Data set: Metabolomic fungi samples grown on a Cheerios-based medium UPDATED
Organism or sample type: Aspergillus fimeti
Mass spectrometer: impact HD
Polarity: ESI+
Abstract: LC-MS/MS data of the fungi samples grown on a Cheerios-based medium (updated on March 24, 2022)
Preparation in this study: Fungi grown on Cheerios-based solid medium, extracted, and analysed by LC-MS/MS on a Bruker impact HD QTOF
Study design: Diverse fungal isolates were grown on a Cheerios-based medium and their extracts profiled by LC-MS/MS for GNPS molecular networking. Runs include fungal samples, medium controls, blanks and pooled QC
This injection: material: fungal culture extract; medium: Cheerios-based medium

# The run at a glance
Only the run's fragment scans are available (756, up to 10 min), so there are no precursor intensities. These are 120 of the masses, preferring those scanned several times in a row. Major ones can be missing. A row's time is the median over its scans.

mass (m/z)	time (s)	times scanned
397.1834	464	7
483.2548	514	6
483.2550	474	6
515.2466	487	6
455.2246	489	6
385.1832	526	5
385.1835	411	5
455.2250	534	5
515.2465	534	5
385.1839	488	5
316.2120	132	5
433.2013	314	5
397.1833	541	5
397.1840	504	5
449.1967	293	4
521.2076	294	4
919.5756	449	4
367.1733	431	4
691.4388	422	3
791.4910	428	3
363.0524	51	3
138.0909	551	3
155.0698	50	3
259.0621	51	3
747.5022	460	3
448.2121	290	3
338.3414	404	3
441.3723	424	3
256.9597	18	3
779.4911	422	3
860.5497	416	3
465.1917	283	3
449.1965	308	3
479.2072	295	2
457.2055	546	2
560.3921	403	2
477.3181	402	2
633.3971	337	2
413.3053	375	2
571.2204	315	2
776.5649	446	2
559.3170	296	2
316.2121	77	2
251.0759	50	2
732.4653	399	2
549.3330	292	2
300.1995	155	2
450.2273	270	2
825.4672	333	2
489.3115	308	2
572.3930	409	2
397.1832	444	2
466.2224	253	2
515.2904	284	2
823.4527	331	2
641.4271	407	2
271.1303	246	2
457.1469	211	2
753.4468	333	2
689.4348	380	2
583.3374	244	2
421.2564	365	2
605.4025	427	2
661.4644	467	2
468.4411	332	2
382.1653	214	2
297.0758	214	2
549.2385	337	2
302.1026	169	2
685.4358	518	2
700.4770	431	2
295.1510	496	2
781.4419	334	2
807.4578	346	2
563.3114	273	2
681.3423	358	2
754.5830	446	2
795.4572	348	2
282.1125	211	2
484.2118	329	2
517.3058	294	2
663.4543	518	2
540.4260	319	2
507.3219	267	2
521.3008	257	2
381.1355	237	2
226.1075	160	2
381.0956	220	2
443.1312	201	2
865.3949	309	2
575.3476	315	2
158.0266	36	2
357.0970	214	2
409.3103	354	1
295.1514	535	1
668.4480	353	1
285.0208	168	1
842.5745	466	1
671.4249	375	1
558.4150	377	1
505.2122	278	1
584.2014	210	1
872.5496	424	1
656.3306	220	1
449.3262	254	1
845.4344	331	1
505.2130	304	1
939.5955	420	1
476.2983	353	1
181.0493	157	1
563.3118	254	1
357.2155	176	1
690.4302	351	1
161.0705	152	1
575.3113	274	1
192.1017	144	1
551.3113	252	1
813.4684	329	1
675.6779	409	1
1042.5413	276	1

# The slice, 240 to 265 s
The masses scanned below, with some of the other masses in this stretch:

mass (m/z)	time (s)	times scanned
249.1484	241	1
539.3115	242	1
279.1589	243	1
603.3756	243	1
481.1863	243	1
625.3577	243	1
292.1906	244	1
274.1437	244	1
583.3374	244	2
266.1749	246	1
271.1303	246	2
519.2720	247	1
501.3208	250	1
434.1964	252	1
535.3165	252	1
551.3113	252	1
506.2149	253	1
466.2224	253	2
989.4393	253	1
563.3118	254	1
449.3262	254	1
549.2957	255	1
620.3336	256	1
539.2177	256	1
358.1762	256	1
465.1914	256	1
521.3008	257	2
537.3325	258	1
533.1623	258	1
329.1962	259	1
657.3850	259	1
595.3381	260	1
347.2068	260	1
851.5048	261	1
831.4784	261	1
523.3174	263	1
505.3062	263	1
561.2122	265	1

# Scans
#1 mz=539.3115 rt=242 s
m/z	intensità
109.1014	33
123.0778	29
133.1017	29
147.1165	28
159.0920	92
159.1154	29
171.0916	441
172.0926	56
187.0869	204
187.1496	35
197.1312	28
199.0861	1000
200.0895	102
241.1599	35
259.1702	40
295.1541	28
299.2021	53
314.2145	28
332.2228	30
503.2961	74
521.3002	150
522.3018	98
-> Losses from the precursor: H2O to 521.3002. Low-mass fragments fit 171.0916 C11H11N2+.

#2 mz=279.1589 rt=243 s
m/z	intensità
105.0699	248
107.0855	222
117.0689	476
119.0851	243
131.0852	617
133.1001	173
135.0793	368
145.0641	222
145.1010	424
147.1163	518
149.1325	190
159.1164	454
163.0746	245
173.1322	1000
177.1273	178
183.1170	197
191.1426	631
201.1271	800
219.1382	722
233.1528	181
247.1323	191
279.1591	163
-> Likely formula C16H22O4 ([M+H]+, ion C16H23O4+). Estimated probability 0.83.
Assigned peaks: 279.1591 = precursor; 247.1323 = C15H19O3+ (loss of CH4O); 233.1528 = C15H21O2+ (loss of CH2O2); 219.1382 = C14H19O2+ (loss of C2H4O2); 201.1271 = C14H17O+ (loss of C2H6O3); 191.1426 = C13H19O+ (loss of C3H4O3); 183.1170 = C14H15+; 177.1273 = C12H17O+ (loss of C4H6O3); 173.1322 = C13H17+ (loss of C3H6O4); 163.0746 = C10H11O2+ (loss of C6H12O2); 159.1164 = C12H15+ (loss of C4H8O4); 149.1325 = C11H17+ (loss of C5H6O4); 147.1163 = C11H15+ (loss of C5H8O4); 145.1010 = C11H13+ (loss of C5H10O4); 145.0641 = C10H9O+ (loss of C6H14O3); 135.0793 = C9H11O+ (loss of C7H12O3); 133.1001 = C10H13+ (loss of C6H10O4); 131.0852 = C10H11+ (loss of C6H12O4); 119.0851 = C9H11+ (loss of C7H12O4); 117.0689 = C9H9+ (loss of C7H14O4); 107.0855 = C8H11+ (loss of C8H12O4); 105.0699 = C8H9+ (loss of C8H14O4)

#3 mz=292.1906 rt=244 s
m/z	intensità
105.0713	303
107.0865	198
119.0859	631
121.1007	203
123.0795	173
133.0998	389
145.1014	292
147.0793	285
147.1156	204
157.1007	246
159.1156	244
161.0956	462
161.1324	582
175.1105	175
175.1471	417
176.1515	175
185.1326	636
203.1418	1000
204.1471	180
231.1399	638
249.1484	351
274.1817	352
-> The ion is C17H26NO3+. Estimated probability 0.97.
Assigned peaks: 249.1484 = C15H21O3+ (loss of C2H5N); 203.1418 = C14H19O+ (loss of C3H7NO2); 185.1326 = C14H17+ (loss of C3H9NO3); 175.1471 = C13H19+ (loss of C4H7NO3); 175.1105 = C12H15O+ (loss of C5H11NO2); 161.1324 = C12H17+ (loss of C5H9NO3); 161.0956 = C11H13O+ (loss of C6H13NO2); 159.1156 = C12H15+ (loss of C5H11NO3); 157.1007 = C12H13+ (loss of C5H13NO3); 147.1156 = C11H15+ (loss of C6H11NO3); 147.0793 = C10H11O+ (loss of C7H15NO2); 145.1014 = C11H13+ (loss of C6H13NO3); 123.0795 = C8H11O+ (loss of C9H15NO2); 121.1007 = C9H13+ (loss of C8H13NO3); 119.0859 = C9H11+ (loss of C8H15NO3)

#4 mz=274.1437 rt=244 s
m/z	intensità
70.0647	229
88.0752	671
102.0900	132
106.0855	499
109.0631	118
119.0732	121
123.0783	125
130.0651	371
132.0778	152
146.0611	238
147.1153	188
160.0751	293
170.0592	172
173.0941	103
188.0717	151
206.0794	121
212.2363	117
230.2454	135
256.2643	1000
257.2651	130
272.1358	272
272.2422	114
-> Likely formula C16H19NO3 ([M+H]+, ion C16H20NO3+).

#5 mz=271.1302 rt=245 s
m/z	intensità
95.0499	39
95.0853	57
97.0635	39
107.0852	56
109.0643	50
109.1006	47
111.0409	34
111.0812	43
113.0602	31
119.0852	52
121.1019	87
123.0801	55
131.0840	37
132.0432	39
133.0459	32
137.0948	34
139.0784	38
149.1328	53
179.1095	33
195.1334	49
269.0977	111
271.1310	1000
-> Best ion formula, uncertain: C15H20NaO3+.

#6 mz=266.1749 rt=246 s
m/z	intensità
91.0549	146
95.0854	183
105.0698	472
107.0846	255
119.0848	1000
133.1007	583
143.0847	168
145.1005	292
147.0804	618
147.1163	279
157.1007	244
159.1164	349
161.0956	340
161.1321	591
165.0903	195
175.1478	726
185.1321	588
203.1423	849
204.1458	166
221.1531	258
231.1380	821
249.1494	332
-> Likely formula C15H20O3 ([M+NH4]+, ion C15H24NO3+). Estimated probability 0.99.
Assigned peaks: 231.1380 = C15H19O2+ (loss of H2O + NH3); 221.1531 = C14H21O2+ (loss of CH3NO); 203.1423 = C14H19O+ (loss of CH5NO2); 185.1321 = C14H17+; 175.1478 = C13H19+ (loss of C2H5NO3); 165.0903 = C10H13O2+ (loss of C5H11NO); 161.1321 = C12H17+ (loss of C3H7NO3); 161.0956 = C11H13O+ (loss of C4H11NO2); 159.1164 = C12H15+ (loss of C3H9NO3); 157.1007 = C12H13+; 147.1163 = C11H15+ (loss of C4H9NO3); 147.0804 = C10H11O+ (loss of C5H13NO2); 145.1005 = C11H13+ (loss of C4H11NO3); 143.0847 = C11H11+; 133.1007 = C10H13+ (loss of C5H11NO3); 119.0848 = C9H11+ (loss of C6H13NO3); 107.0846 = C8H11+ (loss of C7H13NO3); 105.0698 = C8H9+ (loss of C7H15NO3); 95.0854 = C7H11+ (loss of C8H13NO3); 91.0549 = C7H7+ (loss of C8H17NO3)
Possible structures for C15H20O3 [M+NH4]+ (probability): Terrecyclic Acid, C=C1C(=O)CC2C3CCC(C(=O)O)C12CC3(C)C: 25%; gamma-lactone-2-keto[5.5.5.5]fenestrane, CC1(C)CC2(C)CC(=O)C3OC(=O)C4CCC1C432: 10%; Quadrone, CC1(C)CC23C4COC(=O)C2CCC1C3CC4=O: 9%; C=CC12CC(=O)C3(C(=O)O1)C(C)CCC3(C)C2C: 3%; none of these: 53%

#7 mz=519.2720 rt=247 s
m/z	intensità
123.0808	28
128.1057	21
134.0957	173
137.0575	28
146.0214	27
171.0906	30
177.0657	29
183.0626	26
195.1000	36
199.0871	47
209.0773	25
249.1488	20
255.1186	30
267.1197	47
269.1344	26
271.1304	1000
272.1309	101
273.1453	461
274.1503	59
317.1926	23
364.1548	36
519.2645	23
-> Elutes with scan 6, and together they fit one molecule, C15H20O3, as [M+NH4]+ there and [2M+Na]+ here. That would make the ion C30H40NaO6+.
Assigned peaks: 273.1453 = C15H22NaO3+; 271.1304 = C15H20NaO3+; 267.1197 = C12H20NaO5+

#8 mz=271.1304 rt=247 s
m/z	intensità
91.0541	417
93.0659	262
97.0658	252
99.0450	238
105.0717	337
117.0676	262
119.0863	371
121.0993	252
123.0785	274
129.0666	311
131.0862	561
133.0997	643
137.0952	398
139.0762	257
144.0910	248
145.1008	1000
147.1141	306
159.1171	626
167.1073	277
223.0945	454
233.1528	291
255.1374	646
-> Comes out with scan 6, and the two masses fit one molecule, C15H20O3, as [M+NH4]+ there and [M+Na]+ here. The ion is then C15H20NaO3+.

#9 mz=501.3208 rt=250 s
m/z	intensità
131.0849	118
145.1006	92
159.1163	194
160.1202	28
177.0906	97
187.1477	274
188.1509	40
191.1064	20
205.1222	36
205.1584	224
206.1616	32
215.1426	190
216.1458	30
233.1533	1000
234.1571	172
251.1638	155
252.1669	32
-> The ion is C30H45O6+. Estimated probability 1.00.
Assigned peaks: 251.1638 = C15H23O3+; 233.1533 = C15H21O2+; 215.1426 = C15H19O+; 205.1584 = C14H21O+; 187.1477 = C14H19+; 177.0906 = C11H13O2+; 159.1163 = C12H15+; 145.1006 = C11H13+; 131.0849 = C10H11+

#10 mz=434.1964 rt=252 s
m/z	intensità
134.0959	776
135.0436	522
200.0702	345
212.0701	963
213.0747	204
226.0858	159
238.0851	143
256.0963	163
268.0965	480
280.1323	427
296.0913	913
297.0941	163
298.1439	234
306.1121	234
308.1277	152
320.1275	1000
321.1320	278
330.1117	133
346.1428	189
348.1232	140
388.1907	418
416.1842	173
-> Best ion formula, uncertain: C26H28NO5+. Estimated probability 0.82.
Assigned peaks: 416.1842 = C26H26NO4+ (loss of H2O); 388.1907 = C25H26NO3+ (loss of CH2O2); 348.1232 = C21H18NO4+ (loss of C5H10O); 346.1428 = C22H20NO3+ (loss of C4H8O2); 330.1117 = C21H16NO3+ (loss of C5H12O2); 320.1275 = C20H18NO3+ (loss of C6H10O2); 308.1277 = C19H18NO3+ (loss of C7H10O2); 306.1121 = C19H16NO3+ (loss of C7H12O2); 298.1439 = C18H20NO3+ (loss of C8H8O2); 296.0913 = C17H14NO4+ (loss of C9H14O); 280.1323 = C18H18NO2+ (loss of C8H10O3); 268.0965 = C16H14NO3+ (loss of C10H14O2); 256.0963 = C15H14NO3+ (loss of C11H14O2); 238.0851 = C15H12NO2+ (loss of C11H16O3); 226.0858 = C14H12NO2+; 212.0701 = C13H10NO2+; 200.0702 = C12H10NO2+; 135.0436 = C8H7O2+; 134.0959 = C9H12N+

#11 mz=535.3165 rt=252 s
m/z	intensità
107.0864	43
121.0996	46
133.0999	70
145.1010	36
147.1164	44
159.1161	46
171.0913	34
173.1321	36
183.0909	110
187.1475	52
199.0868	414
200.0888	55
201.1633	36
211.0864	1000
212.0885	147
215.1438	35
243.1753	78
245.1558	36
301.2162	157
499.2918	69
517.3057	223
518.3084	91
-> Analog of Teraspiridole D 130092 (CC(=O)OC1CC2C(C)(C)OC(=O)CCC2(C)C2CCC3(C)OC4(CC3C12C)c1ccccc1N1C(=O)C2(CC2)NC14); mass difference -42.0106, -C2H2O. Likely C32H42N2O5, observed as [M+H]+. Reads as an acetyl group removed. Treat the relationship as a lead only.
Assigned peaks: 517.3057 = C32H41N2O4+ (loss of H2O); 301.2162 = C20H29O2+; 211.0864 = C13H11N2O+; 201.1633 = C15H21+; 199.0868 = C12H11N2O+; 187.1475 = C14H19+; 183.0909 = C12H11N2+; 173.1321 = C13H17+; 171.0913 = C11H11N2+; 159.1161 = C12H15+; 147.1164 = C11H15+; 145.1010 = C11H13+; 133.0999 = C10H13+

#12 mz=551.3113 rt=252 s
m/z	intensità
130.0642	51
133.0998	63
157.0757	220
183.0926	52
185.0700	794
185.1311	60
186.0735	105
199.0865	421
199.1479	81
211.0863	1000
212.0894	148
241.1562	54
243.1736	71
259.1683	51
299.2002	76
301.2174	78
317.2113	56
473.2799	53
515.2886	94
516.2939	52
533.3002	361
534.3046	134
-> Likely formula C32H42N2O6 ([M+H]+, ion C32H43N2O6+). Estimated probability 0.93.
Assigned peaks: 533.3002 = C32H41N2O5+ (loss of H2O); 515.2886 = C32H39N2O4+ (loss of 2 H2O); 473.2799 = C30H37N2O3+ (loss of C2H6O3); 317.2113 = C20H29O3+; 299.2002 = C20H27O2+; 259.1683 = C17H23O2+; 243.1736 = C17H23O+; 211.0863 = C13H11N2O+; 199.1479 = C15H19+; 199.0865 = C12H11N2O+; 185.1311 = C14H17+; 185.0700 = C11H9N2O+; 157.0757 = C10H9N2+; 130.0642 = C9H8N+
Possible structures for C32H42N2O6 [M+H]+ (probability): CC(=O)OC1CC2C(C)(C)OC(=O)CCC2(C)C2CCC3(C)OC4(CC3C12C)c1ccccc1N1C(=O)CNC14 (in silico): 19%; none of these: 81%

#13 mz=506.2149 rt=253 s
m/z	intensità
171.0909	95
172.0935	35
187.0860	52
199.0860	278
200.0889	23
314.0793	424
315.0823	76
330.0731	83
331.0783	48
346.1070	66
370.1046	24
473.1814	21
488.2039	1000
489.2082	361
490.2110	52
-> Best ion formula, uncertain: C27H33NNaO7+.

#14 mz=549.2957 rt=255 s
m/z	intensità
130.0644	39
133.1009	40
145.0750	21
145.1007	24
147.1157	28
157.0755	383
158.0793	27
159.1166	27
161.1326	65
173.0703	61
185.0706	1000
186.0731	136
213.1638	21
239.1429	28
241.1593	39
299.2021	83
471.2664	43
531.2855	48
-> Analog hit: Teraspiridole A | CC(=O)OC1CC2C(C)(C)OC(=O)C=CC2(C)C2CCC3(C)OC4(CC3C12C)c1ccccc1N1C(=O)C(C)NC14 | [M+H]+ | delta -14.0157 | -CH2. Formula C32H40N2O6, [M+H]+. Most simply one CH2 fewer (demethylated form or lower homolog), position undetermined. The link is tentative.
Assigned peaks: 531.2855 = C32H39N2O5+ (loss of H2O); 239.1429 = C17H19O+; 213.1638 = C16H21+; 185.0706 = C11H9N2O+; 173.0703 = C10H9N2O+; 161.1326 = C12H17+; 159.1166 = C12H15+; 157.0755 = C10H9N2+; 147.1157 = C11H15+; 145.1007 = C11H13+; 145.0750 = C9H9N2+; 133.1009 = C10H13+; 130.0644 = C9H8N+

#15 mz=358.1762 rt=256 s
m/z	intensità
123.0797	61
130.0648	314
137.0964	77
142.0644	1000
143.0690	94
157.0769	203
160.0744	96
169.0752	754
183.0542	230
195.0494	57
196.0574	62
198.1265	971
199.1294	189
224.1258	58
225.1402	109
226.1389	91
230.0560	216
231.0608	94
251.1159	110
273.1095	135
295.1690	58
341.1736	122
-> Tentatively Terezine E, CC(C)=CCc1cccc2c(CC(=NO)C(=O)NC(C)C(=O)O)c[nH]c12 (C19H23N3O4, [M+H]+). Estimated probability 0.51.
Assigned peaks: 341.1736 = C19H23N3O3+•; 273.1095 = C14H15N3O3+•; 230.0560 = C11H8N3O3+ (loss of C8H16O); 198.1265 = C14H16N+ (loss of C5H8N2O4); 183.0542 = C11H7N2O+ (loss of C8H17NO3); 169.0752 = C11H9N2+ (loss of C8H15NO4); 160.0744 = C10H10NO+ (loss of C9H14N2O3); 142.0644 = C10H8N+; 137.0964 = C9H13O+; 130.0648 = C9H8N+; 123.0797 = C8H11O+
Possible structures for C19H23N3O4 [M+H]+ (probability): Terezine E, CC(C)=CCc1cccc2c(CC(=NO)C(=O)NC(C)C(=O)O)c[nH]c12: 51%; none of these: 49%

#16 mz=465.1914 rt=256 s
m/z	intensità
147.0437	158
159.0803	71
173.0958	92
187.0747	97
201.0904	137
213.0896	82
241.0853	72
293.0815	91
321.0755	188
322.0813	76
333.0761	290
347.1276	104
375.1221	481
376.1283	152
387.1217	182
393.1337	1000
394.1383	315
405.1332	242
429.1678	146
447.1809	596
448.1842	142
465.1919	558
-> Best ion formula, uncertain: C27H29O7+. Estimated probability 0.89.
Assigned peaks: 465.1919 = precursor; 447.1809 = C27H27O6+ (loss of H2O); 429.1678 = C27H25O5+ (loss of 2 H2O); 405.1332 = C24H21O6+ (loss of C3H8O); 393.1337 = C23H21O6+ (loss of C4H8O); 387.1217 = C24H19O5+; 375.1221 = C23H19O5+ (loss of C4H10O2); 347.1276 = C22H19O4+ (loss of C5H10O3); 333.0761 = C20H13O5+ (loss of C7H16O2); 321.0755 = C19H13O5+ (loss of C8H16O2); 241.0853 = C15H13O3+; 213.0896 = C14H13O2+; 201.0904 = C13H13O2+; 187.0747 = C12H11O2+; 173.0958 = C12H13O+; 159.0803 = C11H11O+; 147.0437 = C9H7O2+

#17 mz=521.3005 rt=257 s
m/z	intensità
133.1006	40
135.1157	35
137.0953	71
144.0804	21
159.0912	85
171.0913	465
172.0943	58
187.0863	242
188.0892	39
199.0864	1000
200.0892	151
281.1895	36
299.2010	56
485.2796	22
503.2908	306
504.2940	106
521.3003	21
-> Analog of Teraspiridole A (CC(=O)OC1CC2C(C)(C)OC(=O)C=CC2(C)C2CCC3(C)OC4(CC3C12C)c1ccccc1N1C(=O)C(C)NC14); mass difference -42.0106, -C2H2O. That gives C31H40N2O5 ([M+H]+). Most simply an acetyl group removed, position undetermined. The scaffold is a hypothesis.
Assigned peaks: 521.3003 = precursor; 503.2908 = C31H39N2O4+ (loss of H2O); 485.2796 = C31H37N2O3+ (loss of 2 H2O); 299.2010 = C20H27O2+; 281.1895 = C20H25O+; 199.0864 = C12H11N2O+; 187.0863 = C11H11N2O+; 171.0913 = C11H11N2+; 159.0912 = C10H11N2+; 144.0804 = C10H10N+; 133.1006 = C10H13+

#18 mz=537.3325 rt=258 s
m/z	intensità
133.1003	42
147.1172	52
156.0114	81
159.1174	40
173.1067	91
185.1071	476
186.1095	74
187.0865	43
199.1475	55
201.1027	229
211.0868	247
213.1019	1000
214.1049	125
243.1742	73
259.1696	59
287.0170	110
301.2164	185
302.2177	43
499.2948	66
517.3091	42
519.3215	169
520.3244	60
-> Losses from the precursor: H2O to 519.3215. Low-mass fragments fit 173.1067 C11H13N2+.

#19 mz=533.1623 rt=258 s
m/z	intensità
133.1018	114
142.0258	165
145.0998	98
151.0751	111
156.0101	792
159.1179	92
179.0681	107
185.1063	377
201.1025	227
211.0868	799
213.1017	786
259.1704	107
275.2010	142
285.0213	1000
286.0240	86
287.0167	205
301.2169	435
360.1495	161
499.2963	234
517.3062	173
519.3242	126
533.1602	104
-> Low-mass fragments fit 151.0751 C9H11O2+.

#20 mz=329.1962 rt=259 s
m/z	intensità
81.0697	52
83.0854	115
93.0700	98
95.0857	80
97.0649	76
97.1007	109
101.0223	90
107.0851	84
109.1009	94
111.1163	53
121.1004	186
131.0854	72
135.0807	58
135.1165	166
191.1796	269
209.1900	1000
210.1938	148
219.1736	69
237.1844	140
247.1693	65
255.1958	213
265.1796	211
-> C17H28O6, [M+H]+: 2-[(1S)-1-carboxyundecyl]-5-oxotetrahydrofuran-2-carboxylic acid or an isomer (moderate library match). CCCCCCCCCCC(C(=O)O)C1(C(=O)O)CCC(=O)O1 Chain isomers are possible. Compound class: Organic acids and derivatives / Carboxylic acids and derivatives.
Assigned peaks: 265.1796 = C16H25O3+ (loss of CH2O2 + H2O); 255.1958 = C15H27O3+ (loss of C2H2O3); 247.1693 = C16H23O2+; 237.1844 = C15H25O2+ (loss of C2H4O4); 219.1736 = C15H23O+ (loss of C2H6O5); 209.1900 = C14H25O+ (loss of C3H4O5); 191.1796 = C14H23+ (loss of C3H6O6); 135.1165 = C10H15+ (loss of C7H14O6); 135.0807 = C9H11O+ (loss of C8H18O5); 131.0854 = C10H11+; 121.1004 = C9H13+; 111.1163 = C8H15+; 109.1009 = C8H13+; 107.0851 = C8H11+; 101.0223 = C4H5O3+; 97.0649 = C6H9O+; 95.0857 = C7H11+; 93.0700 = C7H9+; 83.0854 = C6H11+; 81.0697 = C6H9+

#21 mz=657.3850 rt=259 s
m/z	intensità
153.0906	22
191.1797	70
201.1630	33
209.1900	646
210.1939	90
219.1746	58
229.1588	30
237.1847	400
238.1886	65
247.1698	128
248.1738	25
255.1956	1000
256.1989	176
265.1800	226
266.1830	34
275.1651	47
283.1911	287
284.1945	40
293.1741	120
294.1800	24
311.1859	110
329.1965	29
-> Comes out with scan 20, and the two masses fit one molecule, C17H28O6, as [M+H]+ there and [2M+H]+ here. So this ion is probably C34H57O12+.
Assigned peaks: 293.1741 = C17H25O4+; 265.1800 = C16H25O3+; 255.1956 = C15H27O3+; 237.1847 = C15H25O2+; 219.1746 = C15H23O+; 209.1900 = C14H25O+; 191.1797 = C14H23+

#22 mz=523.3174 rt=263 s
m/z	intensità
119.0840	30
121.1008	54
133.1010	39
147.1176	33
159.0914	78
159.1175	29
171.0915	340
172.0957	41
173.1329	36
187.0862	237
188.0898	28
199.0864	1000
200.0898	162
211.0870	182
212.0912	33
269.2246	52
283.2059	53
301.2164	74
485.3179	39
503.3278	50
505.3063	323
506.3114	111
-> Best ion formula, uncertain: C31H43N2O5+. Another ion of the same compound would help confirm this. Estimated probability 0.69.
Assigned peaks: 505.3063 = C31H41N2O4+ (loss of H2O); 301.2164 = C20H29O2+; 283.2059 = C20H27O+; 211.0870 = C13H11N2O+; 199.0864 = C12H11N2O+; 187.0862 = C11H11N2O+; 171.0915 = C11H11N2+; 159.0914 = C10H11N2+; 121.1008 = C9H13+

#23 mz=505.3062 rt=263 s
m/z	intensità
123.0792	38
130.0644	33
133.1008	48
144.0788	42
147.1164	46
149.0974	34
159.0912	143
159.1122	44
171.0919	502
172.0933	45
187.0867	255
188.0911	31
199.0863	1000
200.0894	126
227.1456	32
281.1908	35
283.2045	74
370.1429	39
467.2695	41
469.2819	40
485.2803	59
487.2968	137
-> The ion is C31H41N2O4+. Estimated probability 0.99.
Assigned peaks: 283.2045 = C20H27O+; 199.0863 = C12H11N2O+; 187.0867 = C11H11N2O+; 171.0919 = C11H11N2+; 159.1122 = C7H15N2O2+; 159.0912 = C10H11N2+; 147.1164 = C11H15+; 133.1008 = C10H13+

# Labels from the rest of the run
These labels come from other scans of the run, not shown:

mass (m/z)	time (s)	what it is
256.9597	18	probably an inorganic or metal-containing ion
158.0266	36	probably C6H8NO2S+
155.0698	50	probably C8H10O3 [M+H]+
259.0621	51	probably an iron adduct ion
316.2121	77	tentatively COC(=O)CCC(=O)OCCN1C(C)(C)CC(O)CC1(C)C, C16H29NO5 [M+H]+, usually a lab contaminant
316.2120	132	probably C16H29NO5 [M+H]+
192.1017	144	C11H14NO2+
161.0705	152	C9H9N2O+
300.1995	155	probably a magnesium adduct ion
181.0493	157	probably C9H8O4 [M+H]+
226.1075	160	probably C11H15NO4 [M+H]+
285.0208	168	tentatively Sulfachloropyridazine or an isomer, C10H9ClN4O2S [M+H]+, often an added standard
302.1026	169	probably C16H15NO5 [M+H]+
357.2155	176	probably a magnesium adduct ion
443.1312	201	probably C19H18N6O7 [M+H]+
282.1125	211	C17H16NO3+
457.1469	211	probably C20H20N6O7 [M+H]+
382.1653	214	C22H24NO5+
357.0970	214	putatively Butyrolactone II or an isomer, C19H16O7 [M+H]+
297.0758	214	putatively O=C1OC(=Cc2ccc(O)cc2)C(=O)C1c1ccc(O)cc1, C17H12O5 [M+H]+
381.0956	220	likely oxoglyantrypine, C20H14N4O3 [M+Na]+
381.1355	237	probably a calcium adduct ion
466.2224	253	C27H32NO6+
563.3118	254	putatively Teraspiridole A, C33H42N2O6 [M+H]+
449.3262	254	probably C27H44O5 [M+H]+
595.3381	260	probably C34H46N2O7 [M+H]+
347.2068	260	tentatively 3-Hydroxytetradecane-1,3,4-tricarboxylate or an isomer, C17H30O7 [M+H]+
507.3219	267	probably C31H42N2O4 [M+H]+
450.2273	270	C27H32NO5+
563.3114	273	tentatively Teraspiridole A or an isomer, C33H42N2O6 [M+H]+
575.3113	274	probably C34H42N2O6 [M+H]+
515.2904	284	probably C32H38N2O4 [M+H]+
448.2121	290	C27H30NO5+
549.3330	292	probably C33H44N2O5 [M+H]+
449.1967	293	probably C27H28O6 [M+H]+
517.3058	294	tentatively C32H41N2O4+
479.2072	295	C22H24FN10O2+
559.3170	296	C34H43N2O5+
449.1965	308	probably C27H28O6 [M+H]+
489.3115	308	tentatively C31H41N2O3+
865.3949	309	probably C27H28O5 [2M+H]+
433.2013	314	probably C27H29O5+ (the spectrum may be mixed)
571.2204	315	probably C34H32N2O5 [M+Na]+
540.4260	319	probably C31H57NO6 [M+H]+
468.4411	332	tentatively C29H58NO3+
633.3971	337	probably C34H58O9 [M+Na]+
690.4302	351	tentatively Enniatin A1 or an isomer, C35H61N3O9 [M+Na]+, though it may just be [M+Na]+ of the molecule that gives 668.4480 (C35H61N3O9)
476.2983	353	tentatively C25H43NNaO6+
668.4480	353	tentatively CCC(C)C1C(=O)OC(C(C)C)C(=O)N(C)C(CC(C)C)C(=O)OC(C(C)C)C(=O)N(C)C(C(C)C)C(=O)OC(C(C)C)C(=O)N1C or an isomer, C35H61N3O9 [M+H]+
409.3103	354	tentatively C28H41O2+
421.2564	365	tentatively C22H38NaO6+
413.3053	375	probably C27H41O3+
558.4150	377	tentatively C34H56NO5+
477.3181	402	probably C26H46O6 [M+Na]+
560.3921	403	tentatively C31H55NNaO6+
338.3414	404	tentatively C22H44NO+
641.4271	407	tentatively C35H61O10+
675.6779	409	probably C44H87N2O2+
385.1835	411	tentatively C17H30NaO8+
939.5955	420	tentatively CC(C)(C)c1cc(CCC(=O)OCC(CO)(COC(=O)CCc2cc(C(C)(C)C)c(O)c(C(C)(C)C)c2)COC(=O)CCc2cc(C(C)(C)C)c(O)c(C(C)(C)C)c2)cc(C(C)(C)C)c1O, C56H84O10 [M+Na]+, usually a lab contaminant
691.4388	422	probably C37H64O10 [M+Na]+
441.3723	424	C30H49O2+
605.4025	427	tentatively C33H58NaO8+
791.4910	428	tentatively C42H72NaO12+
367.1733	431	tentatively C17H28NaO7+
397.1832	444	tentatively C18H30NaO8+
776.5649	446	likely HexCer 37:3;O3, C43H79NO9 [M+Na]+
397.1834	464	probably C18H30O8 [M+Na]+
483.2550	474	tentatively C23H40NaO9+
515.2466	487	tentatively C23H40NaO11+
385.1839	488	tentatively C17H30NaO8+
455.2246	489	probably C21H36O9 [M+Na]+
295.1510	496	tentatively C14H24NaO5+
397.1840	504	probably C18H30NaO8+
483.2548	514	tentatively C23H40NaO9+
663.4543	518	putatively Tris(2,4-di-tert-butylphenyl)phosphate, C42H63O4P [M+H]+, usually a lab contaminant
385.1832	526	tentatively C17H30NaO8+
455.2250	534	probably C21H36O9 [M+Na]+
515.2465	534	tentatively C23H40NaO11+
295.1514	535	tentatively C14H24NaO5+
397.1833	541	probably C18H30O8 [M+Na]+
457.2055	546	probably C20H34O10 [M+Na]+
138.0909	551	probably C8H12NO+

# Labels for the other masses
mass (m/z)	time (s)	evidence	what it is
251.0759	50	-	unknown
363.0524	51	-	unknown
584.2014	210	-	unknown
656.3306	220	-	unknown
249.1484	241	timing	probably [M+H]+ of the molecule that gives 266.1749 (C15H20O3)
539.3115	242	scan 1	unknown
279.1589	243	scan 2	probably C16H22O4 [M+H]+
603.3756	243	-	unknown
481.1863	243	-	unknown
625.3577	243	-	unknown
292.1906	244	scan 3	C17H26NO3+
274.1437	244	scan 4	probably C16H19NO3 [M+H]+
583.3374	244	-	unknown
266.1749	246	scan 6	probably C15H20O3 [M+NH4]+
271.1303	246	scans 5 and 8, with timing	probably [M+Na]+ of the molecule that gives 266.1749 (C15H20O3)
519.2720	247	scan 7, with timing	probably [2M+Na]+ of the molecule that gives 266.1749 (C15H20O3)
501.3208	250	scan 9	C30H45O6+
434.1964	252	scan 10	tentatively C26H28NO5+
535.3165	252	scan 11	probably C32H42N2O5 [M+H]+
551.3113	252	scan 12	probably C32H42N2O6 [M+H]+
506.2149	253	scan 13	tentatively C27H33NNaO7+
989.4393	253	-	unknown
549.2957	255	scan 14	probably C32H40N2O6 [M+H]+
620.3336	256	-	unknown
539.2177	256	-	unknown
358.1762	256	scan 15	tentatively Terezine E, C19H23N3O4 [M+H]+
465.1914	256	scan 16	tentatively C27H29O7+
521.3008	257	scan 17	probably C31H40N2O5 [M+H]+
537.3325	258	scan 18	unknown
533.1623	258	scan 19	unknown
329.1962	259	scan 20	tentatively 2-[(1S)-1-carboxyundecyl]-5-oxotetrahydrofuran-2-carboxylic acid or an isomer, C17H28O6 [M+H]+
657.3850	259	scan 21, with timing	probably [2M+H]+ of the molecule that gives 329.1962 (C17H28O6)
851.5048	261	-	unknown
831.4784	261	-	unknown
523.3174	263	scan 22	tentatively C31H43N2O5+
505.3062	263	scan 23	C31H41N2O4+
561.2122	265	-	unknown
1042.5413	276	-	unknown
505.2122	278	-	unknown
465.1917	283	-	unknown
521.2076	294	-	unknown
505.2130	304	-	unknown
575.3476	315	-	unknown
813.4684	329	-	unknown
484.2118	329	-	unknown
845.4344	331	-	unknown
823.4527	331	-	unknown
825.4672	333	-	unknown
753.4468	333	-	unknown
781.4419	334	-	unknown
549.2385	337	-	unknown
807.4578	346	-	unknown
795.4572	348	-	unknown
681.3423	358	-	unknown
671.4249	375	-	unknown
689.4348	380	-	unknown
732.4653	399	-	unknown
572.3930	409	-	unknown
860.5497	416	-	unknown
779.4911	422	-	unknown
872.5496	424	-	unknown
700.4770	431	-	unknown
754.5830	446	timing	probably [M+H]+ of the molecule that gives 776.5649 (likely HexCer 37:3;O3)
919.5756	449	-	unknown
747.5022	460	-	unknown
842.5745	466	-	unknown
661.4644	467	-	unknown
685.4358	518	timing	probably [M+Na]+ of the molecule that gives 663.4543 (putatively Tris(2,4-di-tert-butylphenyl)phosphate), usually a lab contaminant

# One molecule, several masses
- At 246 s, 4 masses probably come from one molecule, C15H20O3: 266.1749 [M+NH4]+, 249.1484 [M+H]+, 271.1303 [M+Na]+ and 519.2720 [2M+Na]+.
- At 259 s, 2 masses probably come from one molecule, tentatively 2-[(1S)-1-carboxyundecyl]-5-oxotetrahydrofuran-2-carboxylic acid or an isomer (C17H28O6): 329.1962 [M+H]+ and 657.3850 [2M+H]+.
- At 446 s, 2 masses probably come from one molecule, likely HexCer 37:3;O3 (C43H79NO9): 776.5649 [M+Na]+ and 754.5830 [M+H]+.
- At 518 s, 2 masses probably come from one molecule, putatively Tris(2,4-di-tert-butylphenyl)phosphate (C42H63O4P), usually a lab contaminant: 663.4543 [M+H]+ and 685.4358 [M+Na]+.